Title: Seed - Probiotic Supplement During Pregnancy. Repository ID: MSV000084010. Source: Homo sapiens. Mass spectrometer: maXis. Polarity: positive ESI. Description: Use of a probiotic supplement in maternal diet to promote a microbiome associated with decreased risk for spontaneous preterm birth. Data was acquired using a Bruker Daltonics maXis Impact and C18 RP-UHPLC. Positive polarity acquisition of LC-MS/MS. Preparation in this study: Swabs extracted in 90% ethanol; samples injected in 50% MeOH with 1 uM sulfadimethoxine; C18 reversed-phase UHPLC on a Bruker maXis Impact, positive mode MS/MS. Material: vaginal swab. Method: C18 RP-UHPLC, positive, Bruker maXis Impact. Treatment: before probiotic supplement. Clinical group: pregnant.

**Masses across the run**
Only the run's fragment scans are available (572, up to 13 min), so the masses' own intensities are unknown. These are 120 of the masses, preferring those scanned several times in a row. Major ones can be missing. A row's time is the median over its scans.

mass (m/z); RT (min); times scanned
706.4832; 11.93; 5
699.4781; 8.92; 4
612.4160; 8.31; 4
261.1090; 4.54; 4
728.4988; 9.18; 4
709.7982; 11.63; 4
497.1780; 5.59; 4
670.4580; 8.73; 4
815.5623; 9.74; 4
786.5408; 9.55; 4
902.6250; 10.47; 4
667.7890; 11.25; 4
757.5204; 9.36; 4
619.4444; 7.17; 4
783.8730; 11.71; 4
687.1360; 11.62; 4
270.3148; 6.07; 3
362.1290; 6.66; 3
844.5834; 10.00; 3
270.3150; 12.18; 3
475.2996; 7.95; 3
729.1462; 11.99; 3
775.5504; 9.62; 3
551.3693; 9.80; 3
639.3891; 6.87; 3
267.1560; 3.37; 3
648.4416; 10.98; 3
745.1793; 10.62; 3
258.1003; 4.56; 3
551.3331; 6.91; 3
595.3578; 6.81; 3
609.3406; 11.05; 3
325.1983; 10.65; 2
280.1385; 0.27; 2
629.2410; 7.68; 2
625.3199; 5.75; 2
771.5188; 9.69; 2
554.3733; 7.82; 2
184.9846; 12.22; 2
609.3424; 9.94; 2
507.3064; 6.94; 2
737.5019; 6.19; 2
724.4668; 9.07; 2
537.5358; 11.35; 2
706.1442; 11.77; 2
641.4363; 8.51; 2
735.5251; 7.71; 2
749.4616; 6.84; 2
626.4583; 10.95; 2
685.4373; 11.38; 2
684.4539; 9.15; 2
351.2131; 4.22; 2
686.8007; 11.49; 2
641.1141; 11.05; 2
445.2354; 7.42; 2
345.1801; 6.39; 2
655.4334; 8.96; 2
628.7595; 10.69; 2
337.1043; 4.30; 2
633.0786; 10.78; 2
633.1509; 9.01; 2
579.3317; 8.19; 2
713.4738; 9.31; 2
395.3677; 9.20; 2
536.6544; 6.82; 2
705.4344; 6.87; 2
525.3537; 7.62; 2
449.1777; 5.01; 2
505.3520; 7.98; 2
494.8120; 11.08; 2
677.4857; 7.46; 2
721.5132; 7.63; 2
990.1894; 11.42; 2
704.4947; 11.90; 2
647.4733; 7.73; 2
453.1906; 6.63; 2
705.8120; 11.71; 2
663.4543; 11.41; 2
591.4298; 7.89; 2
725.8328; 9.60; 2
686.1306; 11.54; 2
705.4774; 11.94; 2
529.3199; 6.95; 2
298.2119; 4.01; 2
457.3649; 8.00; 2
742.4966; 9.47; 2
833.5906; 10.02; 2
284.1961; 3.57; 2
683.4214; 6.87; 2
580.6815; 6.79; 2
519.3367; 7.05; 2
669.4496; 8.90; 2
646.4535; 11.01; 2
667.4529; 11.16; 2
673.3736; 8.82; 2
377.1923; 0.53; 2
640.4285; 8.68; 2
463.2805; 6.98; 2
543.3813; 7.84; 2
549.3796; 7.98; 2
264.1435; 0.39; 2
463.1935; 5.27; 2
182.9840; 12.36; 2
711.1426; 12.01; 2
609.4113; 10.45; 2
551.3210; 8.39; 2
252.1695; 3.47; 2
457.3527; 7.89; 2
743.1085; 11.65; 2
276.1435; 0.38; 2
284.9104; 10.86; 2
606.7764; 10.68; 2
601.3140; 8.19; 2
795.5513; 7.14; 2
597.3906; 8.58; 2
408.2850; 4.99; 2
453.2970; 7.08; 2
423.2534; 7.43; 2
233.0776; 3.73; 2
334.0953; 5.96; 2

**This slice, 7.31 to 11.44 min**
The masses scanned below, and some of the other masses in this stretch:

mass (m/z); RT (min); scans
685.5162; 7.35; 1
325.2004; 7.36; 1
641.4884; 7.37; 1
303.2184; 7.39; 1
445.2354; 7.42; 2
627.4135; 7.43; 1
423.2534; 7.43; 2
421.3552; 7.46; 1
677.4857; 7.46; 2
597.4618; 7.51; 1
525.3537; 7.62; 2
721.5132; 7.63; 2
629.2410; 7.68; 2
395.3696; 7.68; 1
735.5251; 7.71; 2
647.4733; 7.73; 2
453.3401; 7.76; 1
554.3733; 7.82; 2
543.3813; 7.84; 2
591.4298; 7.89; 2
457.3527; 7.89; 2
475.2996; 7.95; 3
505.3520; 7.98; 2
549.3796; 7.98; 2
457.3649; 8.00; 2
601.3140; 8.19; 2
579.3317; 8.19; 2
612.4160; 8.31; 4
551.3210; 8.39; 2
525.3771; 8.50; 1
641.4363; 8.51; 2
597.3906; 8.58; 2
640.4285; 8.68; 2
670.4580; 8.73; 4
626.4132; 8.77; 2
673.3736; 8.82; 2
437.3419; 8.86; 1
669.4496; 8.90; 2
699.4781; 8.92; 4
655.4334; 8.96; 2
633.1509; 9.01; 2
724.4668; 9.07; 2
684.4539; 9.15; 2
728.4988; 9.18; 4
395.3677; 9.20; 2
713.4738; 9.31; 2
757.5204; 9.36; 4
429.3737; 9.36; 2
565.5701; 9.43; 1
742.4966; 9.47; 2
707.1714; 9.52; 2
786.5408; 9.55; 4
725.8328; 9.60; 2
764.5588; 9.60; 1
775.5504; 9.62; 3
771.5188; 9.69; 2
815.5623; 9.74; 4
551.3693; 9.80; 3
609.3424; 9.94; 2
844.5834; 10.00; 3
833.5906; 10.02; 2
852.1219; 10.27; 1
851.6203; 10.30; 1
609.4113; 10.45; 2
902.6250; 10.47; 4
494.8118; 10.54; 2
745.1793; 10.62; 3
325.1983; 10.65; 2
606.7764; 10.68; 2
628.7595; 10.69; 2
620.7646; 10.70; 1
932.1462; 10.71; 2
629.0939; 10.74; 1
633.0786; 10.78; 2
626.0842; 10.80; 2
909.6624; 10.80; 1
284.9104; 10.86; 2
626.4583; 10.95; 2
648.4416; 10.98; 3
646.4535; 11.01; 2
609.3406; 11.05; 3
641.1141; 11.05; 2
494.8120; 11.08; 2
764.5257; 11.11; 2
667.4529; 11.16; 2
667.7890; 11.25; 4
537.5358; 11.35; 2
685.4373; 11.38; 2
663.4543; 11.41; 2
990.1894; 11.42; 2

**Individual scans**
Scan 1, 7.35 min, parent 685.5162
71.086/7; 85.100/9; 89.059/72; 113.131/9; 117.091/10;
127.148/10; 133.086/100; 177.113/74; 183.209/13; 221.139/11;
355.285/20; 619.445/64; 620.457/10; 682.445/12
Fragments: 177.113 C8H17O4+, 133.086 C6H13O3+, 89.059 C4H9O2+. Tentative composition C35H73O12+.
Possible structures for C35H72O12 [M+H]+ (probability):
  0.38 CCCCCCCCCCCCCOCCOCCOCCOCCOCCOCCOCCOCCOCCOCCOCCO
  0.03 CC(C)CCCCCCCCCCOCCOCCOCCOCCOCCOCCOCCOCCOCCOCCOCCO
  0.59 not listed

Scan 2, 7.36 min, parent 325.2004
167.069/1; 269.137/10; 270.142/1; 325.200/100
[M+Na]+ of C16H30O5; best candidate, uncertain: dibutyl 2-butoxybutanedioate, CCCCOC(=O)CC(OCCCC)C(=O)OCCCC. This ion alone may not settle the call.

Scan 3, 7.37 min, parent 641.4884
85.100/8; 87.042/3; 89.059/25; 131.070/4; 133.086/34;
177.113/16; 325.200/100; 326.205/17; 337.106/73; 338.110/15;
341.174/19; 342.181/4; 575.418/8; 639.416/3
Ion C33H69O11+, likely [M+H]+ of C33H68O11; structure open. Class: Organooxygen compounds. This scan alone may not settle the call.
Possible structures for C33H68O11 [M+H]+ (probability):
  0.27 C13-Alcohol-10-ethoxylate, CCCCCCCCCCCCCOCCOCCOCCOCCOCCOCCOCCOCCOCCOCCO
  0.73 not listed

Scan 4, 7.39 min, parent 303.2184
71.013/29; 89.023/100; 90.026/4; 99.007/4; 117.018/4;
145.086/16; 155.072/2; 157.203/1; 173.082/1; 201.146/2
Appears at about the same time as scan 2, and together they fit one molecule, C16H30O5, as [M+Na]+ there and [M+H]+ here. Fragments: 89.023 C3H5O3+, 71.013 C3H3O2+. [M+H]+ of C16H30O5; best candidate, uncertain: dibutyl 2-butoxybutanedioate, CCCCOC(=O)CC(OCCCC)C(=O)OCCCC.
Possible structures for C16H30O5 [M+H]+ (probability):
  0.59 dibutyl 2-butoxybutanedioate, CCCCOC(=O)CC(OCCCC)C(=O)OCCCC
  0.09 bis(2-methylpropyl) 2-(2-methylpropoxy)butanedioate, CC(C)COC(=O)CC(OCC(C)C)C(=O)OCC(C)C
  0.32 not listed

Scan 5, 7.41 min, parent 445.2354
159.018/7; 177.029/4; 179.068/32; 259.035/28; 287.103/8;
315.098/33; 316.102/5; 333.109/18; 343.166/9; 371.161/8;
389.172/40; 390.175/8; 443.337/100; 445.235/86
Fragment formulas: 389.172 C16H31NaO7P+, 315.098 C12H21NaO6P+. Tentative composition C20H39NaO7P+. Class: Organic phosphonic acids and derivatives.

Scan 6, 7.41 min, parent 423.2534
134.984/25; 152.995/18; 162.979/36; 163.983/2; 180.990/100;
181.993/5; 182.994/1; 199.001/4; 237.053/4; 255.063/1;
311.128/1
Assigned product ions: 180.990 C4H6O6P+, 162.979 C4H4O5P+. [M+H]+ of C20H39O7P; best candidate, uncertain: dibutyl 2-dibutoxyphosphorylbutanedioate, CCCCOC(=O)CC(C(=O)OCCCC)P(=O)(OCCCC)OCCCC. Class: Organic phosphonic acids and derivatives.
Possible structures for C20H39O7P [M+H]+ (probability):
  0.64 dibutyl 2-dibutoxyphosphorylbutanedioate, CCCCOC(=O)CC(C(=O)OCCCC)P(=O)(OCCCC)OCCCC
  0.36 not listed

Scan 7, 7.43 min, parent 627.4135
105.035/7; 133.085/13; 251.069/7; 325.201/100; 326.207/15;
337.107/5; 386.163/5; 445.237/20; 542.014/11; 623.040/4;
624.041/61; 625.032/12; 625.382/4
Appears at about the same time as scan 2, and together they fit one molecule, C16H30O5, as [M+Na]+ there and [2M+Na]+ here. That would make the ion C32H60NaO10+.

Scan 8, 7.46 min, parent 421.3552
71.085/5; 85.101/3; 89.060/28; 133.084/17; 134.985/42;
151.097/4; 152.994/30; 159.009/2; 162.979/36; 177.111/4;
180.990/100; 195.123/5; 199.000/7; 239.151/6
Fragment formulas: 239.151 C10H23O6+, 195.123 C8H19O5+, 71.085 C5H11+. Tentative composition C23H49O6+. Some main peaks are unassigned, so the spectrum may be mixed.

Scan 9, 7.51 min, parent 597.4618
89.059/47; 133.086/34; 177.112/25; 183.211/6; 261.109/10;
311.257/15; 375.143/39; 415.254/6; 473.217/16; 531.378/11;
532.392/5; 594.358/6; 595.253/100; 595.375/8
Tentative composition C31H65O10+. This scan alone may not settle the call.

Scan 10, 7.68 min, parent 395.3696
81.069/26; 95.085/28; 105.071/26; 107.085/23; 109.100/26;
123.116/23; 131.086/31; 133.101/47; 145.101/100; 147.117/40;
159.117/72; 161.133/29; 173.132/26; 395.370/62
Peaks explained: 161.133 C12H17+, 159.117 C12H15+, 147.117 C11H15+, 145.101 C11H13+, 133.101 C10H13+, 131.086 C10H11+. Ion C29H47+, likely [M+H-2H2O]+ of C29H50O2; structure open. Class: Steroids and steroid derivatives.

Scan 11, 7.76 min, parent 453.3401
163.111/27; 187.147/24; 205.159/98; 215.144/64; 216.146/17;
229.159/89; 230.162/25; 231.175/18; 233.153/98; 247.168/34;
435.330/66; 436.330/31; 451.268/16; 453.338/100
Composition C30H45O3+; not identified further. This scan alone may not settle the call.

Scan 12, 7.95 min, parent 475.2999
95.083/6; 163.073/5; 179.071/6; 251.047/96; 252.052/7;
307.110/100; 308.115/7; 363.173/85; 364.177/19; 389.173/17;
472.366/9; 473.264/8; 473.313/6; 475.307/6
Peaks explained: 363.173 C20H28O4P+, 307.110 C16H20O4P+. Ion C28H44O4P+, likely [M+H]+ of C28H43O4P; structure open. Class: Organic phosphoric acids and derivatives.

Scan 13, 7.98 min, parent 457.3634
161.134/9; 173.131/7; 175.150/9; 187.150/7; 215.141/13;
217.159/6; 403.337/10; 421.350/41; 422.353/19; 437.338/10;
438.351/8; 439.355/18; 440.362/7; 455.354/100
Tentative composition C30H49O3+. This scan alone may not settle the call.

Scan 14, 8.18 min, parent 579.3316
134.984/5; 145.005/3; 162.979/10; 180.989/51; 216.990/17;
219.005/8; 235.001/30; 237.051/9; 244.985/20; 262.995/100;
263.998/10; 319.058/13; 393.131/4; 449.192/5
Tentative composition C28H52O10P+. This scan alone may not settle the call.
Possible structures for C28H51O10P [M+H]+ (probability):
  0.11 CCCCOC(=O)CC(C(=O)OCCCC)P(=O)(OCCCC)C(CC(=O)OCCCC)C(=O)OCCCC (in silico)
  0.89 not listed

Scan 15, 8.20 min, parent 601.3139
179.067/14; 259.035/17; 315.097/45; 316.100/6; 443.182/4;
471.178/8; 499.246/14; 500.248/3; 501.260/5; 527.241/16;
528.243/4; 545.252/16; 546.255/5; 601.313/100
Ion C28H51NaO10P+, likely [M+Na]+ of C28H51O10P; structure open. This scan alone may not settle the call.

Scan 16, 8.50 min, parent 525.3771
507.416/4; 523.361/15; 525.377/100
Composition C28H54NaO7+; not identified further. This scan alone may not settle the call.

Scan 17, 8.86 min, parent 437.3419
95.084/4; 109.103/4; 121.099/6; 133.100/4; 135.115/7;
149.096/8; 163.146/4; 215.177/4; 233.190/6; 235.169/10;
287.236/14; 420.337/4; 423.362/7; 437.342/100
Assigned product ions: 287.236 C20H31O+, 235.169 C15H23O2+, 233.190 C16H25O+, 149.096 C10H13O+, 133.100 C10H13+, 109.103 C8H13+. Tentative composition C30H45O2+.

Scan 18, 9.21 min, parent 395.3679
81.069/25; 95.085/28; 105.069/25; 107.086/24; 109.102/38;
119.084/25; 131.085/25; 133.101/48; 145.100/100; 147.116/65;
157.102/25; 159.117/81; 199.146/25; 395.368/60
Peaks explained: 159.117 C12H15+, 145.100 C11H13+. Ion C29H47+, likely [M+H-2H2O]+ of C29H50O2; structure open. Class: Steroids and steroid derivatives.

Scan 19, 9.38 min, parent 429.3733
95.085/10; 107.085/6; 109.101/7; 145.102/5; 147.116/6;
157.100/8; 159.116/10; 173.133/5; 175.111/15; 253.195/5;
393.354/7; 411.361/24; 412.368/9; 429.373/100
Fragments: 411.361 C29H47O+, 175.111 C12H15O+. [M+H]+ of C29H48O2; a weak lead is CCC(CCC(C)C1CCC2C3C(=O)C=C4CC(O)CCC4(C)C3CCC12C)C(C)C or something close to it. Class: Steroids and steroid derivatives.
Possible structures for C29H48O2 [M+H]+ (probability):
  0.24 CCC(CCC(C)C1CCC2C3C(=O)C=C4CC(O)CCC4(C)C3CCC12C)C(C)C
  0.10 6alpha-hydroxystigmast-4-en-3-one, CCC(CCC(C)C1CCC2C3CC(O)C4=CC(=O)CCC4(C)C3CCC12C)C(C)C
  0.05 CCC(CCC(C)C1CCC2C3C(C=O)=C4CC(O)CCC4(C)C3CCC12C)C(C)C
  0.61 not listed

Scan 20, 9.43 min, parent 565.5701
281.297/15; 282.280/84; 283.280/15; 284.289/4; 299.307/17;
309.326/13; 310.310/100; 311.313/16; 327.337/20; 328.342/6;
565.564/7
Assigned product ions: 327.337 C20H43N2O+, 310.310 C20H40NO+, 282.280 C18H36NO+. Likely N-[2-(hexadecanoylamino)ethyl]octadecanamide, CCCCCCCCCCCCCCCCCC(=O)NCCNC(=O)CCCCCCCCCCCCCCC or a close isomer (C36H72N2O2, [M+H]+). Class: Fatty Acyls.

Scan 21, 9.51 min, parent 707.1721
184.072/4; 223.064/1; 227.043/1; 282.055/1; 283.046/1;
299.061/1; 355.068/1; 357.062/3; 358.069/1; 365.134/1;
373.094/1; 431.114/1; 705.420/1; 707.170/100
Likely siloxane background ion. This scan alone may not settle the call.

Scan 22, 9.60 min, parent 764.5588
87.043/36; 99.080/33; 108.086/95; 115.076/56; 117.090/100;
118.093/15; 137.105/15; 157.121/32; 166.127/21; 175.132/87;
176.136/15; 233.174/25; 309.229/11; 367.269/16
Tentative composition C44H79NO7P+. This scan alone may not settle the call.

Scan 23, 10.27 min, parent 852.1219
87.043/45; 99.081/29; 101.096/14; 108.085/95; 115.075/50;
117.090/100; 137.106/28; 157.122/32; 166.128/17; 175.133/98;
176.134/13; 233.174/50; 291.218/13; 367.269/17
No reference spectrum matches. No confident formula. By mass alone: 87.043 C4H7O2+.

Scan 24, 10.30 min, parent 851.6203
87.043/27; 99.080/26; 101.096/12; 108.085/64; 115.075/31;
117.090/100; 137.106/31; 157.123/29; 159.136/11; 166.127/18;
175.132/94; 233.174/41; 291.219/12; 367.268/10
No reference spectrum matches. No confident formula. By mass alone: 87.043 C4H7O2+.

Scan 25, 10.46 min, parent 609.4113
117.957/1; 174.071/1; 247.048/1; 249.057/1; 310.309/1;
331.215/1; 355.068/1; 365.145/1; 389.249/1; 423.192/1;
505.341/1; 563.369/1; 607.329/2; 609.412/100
Likely siloxane background ion. This scan alone may not settle the call.

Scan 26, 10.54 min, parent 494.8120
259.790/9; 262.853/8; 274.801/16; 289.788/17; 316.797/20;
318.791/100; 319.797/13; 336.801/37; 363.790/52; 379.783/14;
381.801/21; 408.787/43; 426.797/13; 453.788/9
Likely inorganic or metal-containing ion.

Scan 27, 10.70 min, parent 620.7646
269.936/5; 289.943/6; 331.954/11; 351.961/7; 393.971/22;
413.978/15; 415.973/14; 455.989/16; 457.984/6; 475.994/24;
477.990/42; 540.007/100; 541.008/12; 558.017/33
Likely inorganic or metal-containing ion.

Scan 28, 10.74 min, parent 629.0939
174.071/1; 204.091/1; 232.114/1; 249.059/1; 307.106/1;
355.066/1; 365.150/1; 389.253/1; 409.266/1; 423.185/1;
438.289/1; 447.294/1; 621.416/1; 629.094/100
Likely siloxane background ion. This scan alone may not settle the call.

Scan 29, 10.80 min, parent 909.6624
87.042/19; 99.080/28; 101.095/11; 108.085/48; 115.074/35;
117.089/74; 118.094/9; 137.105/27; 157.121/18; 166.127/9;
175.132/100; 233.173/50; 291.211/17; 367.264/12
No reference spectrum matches. No confident formula.

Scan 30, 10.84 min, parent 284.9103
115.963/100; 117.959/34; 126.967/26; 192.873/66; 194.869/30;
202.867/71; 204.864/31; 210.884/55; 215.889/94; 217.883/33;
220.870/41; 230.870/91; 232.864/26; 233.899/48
Likely inorganic or metal-containing ion.

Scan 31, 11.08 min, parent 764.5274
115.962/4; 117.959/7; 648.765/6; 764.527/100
Tentative composition C43H75NO8P+. This scan alone may not settle the call.

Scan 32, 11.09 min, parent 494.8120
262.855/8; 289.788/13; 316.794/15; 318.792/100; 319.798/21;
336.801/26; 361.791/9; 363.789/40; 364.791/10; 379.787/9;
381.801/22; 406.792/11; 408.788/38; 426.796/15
Likely inorganic or metal-containing ion.

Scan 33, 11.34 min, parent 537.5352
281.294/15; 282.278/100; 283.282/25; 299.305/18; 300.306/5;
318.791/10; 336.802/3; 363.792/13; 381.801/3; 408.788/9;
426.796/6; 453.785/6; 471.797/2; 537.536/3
[M+H]+ of C34H68N2O2; a weak lead is N-[2-(hexadecanoylamino)ethyl]hexadecanamide, CCCCCCCCCCCCCCCC(=O)NCCNC(=O)CCCCCCCCCCCCCCC or something close to it. Class: Fatty Acyls. This scan alone may not settle the call.

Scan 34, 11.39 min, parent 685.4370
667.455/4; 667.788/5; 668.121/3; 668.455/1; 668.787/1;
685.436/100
Tentative composition C42H63NaO4P+. This ion alone may not settle the call.

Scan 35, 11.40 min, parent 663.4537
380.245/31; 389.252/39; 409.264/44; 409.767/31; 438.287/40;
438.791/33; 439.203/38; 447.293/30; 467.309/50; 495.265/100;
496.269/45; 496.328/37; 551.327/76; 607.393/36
Assigned ions: 551.327 C34H48O4P+, 495.265 C30H40O4P+. Likely Tris(2,4-di-tert-butylphenyl)phosphate, CC(C)(C)c1ccc(OP(=O)(Oc2ccc(C(C)(C)C)cc2C(C)(C)C)Oc2ccc(C(C)(C)C)cc2C(C)(C)C)c(C(C)(C)C)c1 (C42H63O4P, [M+H]+).
Possible structures for C42H63O4P [M+H]+ (probability):
  0.76 Tris(2,4-di-tert-butylphenyl)phosphate, CC(C)(C)c1ccc(OP(=O)(Oc2ccc(C(C)(C)C)cc2C(C)(C)C)Oc2ccc(C(C)(C)C)cc2C(C)(C)C)c(C(C)(C)C)c1
  0.24 not listed

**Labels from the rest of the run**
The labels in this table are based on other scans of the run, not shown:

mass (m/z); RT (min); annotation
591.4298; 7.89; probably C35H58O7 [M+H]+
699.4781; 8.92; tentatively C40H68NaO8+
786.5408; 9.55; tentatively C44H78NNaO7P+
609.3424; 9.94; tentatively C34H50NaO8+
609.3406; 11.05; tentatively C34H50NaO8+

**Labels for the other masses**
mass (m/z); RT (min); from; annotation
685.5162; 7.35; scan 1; tentatively C35H73O12+
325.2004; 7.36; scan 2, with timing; probably [M+Na]+ of the molecule that gives 303.2184 (tentatively dibutyl 2-butoxybutanedioate), usually a lab contaminant
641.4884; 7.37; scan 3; probably C33H68O11 [M+H]+
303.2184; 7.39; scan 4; tentatively dibutyl 2-butoxybutanedioate, C16H30O5 [M+H]+, usually a lab contaminant
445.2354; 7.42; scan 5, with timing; probably [M+Na]+ of the molecule that gives 423.2534 (tentatively dibutyl 2-dibutoxyphosphorylbutanedioate), usually a lab contaminant
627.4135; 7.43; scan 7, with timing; probably [2M+Na]+ of the molecule that gives 303.2184 (tentatively dibutyl 2-butoxybutanedioate), usually a lab contaminant
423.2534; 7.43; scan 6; tentatively dibutyl 2-dibutoxyphosphorylbutanedioate, C20H39O7P [M+H]+, usually a lab contaminant
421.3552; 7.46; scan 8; tentatively C23H49O6+ (the spectrum may be mixed)
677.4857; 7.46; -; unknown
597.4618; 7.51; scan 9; tentatively C31H65O10+
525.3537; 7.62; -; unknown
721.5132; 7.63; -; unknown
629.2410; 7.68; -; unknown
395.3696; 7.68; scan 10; probably C29H50O2 [M+H-2H2O]+
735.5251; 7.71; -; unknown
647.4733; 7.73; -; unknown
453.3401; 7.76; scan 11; probably C30H45O3+
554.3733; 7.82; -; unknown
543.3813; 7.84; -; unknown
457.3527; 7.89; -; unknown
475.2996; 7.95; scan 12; probably C28H43O4P [M+H]+
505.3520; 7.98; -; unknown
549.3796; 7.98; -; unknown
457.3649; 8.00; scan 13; tentatively C30H49O3+
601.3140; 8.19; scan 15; probably C28H51O10P [M+Na]+
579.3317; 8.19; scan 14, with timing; probably [M+H]+ of the molecule that gives 601.3140 (C28H51O10P)
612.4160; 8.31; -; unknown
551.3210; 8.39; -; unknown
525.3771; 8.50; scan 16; probably C28H54NaO7+
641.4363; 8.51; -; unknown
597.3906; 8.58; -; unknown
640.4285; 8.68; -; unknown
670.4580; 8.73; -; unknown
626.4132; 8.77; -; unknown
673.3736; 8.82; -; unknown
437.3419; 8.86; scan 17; tentatively C30H45O2+
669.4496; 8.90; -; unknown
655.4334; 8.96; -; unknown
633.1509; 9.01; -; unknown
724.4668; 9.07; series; likely a PEG-type polymer or detergent, in a series 44.026 Da apart in neutral mass
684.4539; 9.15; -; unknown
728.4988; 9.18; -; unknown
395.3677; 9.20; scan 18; probably C29H50O2 [M+H-2H2O]+
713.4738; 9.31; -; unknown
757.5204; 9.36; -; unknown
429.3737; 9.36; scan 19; tentatively CCC(CCC(C)C1CCC2C3C(=O)C=C4CC(O)CCC4(C)C3CCC12C)C(C)C or an isomer, C29H48O2 [M+H]+
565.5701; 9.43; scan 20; likely N-[2-(hexadecanoylamino)ethyl]octadecanamide or an isomer, C36H72N2O2 [M+H]+, usually a lab contaminant
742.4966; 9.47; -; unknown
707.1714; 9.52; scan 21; probably a siloxane background ion
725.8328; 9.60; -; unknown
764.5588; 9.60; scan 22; tentatively C44H79NO7P+
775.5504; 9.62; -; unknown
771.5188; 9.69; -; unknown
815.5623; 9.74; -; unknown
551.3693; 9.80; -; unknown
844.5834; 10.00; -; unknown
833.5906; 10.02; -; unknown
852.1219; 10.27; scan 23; unknown
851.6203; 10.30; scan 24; unknown
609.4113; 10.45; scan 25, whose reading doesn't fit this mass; unknown
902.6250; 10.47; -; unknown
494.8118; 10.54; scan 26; probably an inorganic or metal-containing ion
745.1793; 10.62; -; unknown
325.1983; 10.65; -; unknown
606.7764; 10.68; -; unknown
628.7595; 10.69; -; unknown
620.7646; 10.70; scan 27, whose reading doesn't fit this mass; unknown
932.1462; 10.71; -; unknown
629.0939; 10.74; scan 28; probably a siloxane background ion
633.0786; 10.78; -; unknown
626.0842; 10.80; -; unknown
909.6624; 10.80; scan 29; unknown
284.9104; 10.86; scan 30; probably an inorganic or metal-containing ion
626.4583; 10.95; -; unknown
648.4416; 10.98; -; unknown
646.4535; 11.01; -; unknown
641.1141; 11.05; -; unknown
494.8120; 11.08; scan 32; probably an inorganic or metal-containing ion
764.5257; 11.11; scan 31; tentatively C43H75NO8P+
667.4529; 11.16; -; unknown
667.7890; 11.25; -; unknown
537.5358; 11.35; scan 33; tentatively N-[2-(hexadecanoylamino)ethyl]hexadecanamide or an isomer, C34H68N2O2 [M+H]+, usually a lab contaminant
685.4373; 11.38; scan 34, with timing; probably [M+Na]+ of the molecule that gives 663.4543 (likely Tris(2,4-di-tert-butylphenyl)phosphate), usually a lab contaminant
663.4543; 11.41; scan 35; likely Tris(2,4-di-tert-butylphenyl)phosphate, C42H63O4P [M+H]+, usually a lab contaminant
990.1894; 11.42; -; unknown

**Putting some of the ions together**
- At 7.39 min, 3 masses probably come from one molecule, tentatively dibutyl 2-butoxybutanedioate (C16H30O5), usually a lab contaminant: 303.2184 [M+H]+, 325.2004 [M+Na]+ and 627.4135 [2M+Na]+.
- At 7.43 min, 2 masses probably come from one molecule, tentatively dibutyl 2-dibutoxyphosphorylbutanedioate (C20H39O7P), usually a lab contaminant: 423.2534 [M+H]+ and 445.2354 [M+Na]+.
- At 8.19 min, 2 masses probably come from one molecule, C28H51O10P: 601.3140 [M+Na]+ and 579.3317 [M+H]+.
- At 11.41 min, 2 masses probably come from one molecule, likely Tris(2,4-di-tert-butylphenyl)phosphate (C42H63O4P), usually a lab contaminant: 663.4543 [M+H]+ and 685.4373 [M+Na]+.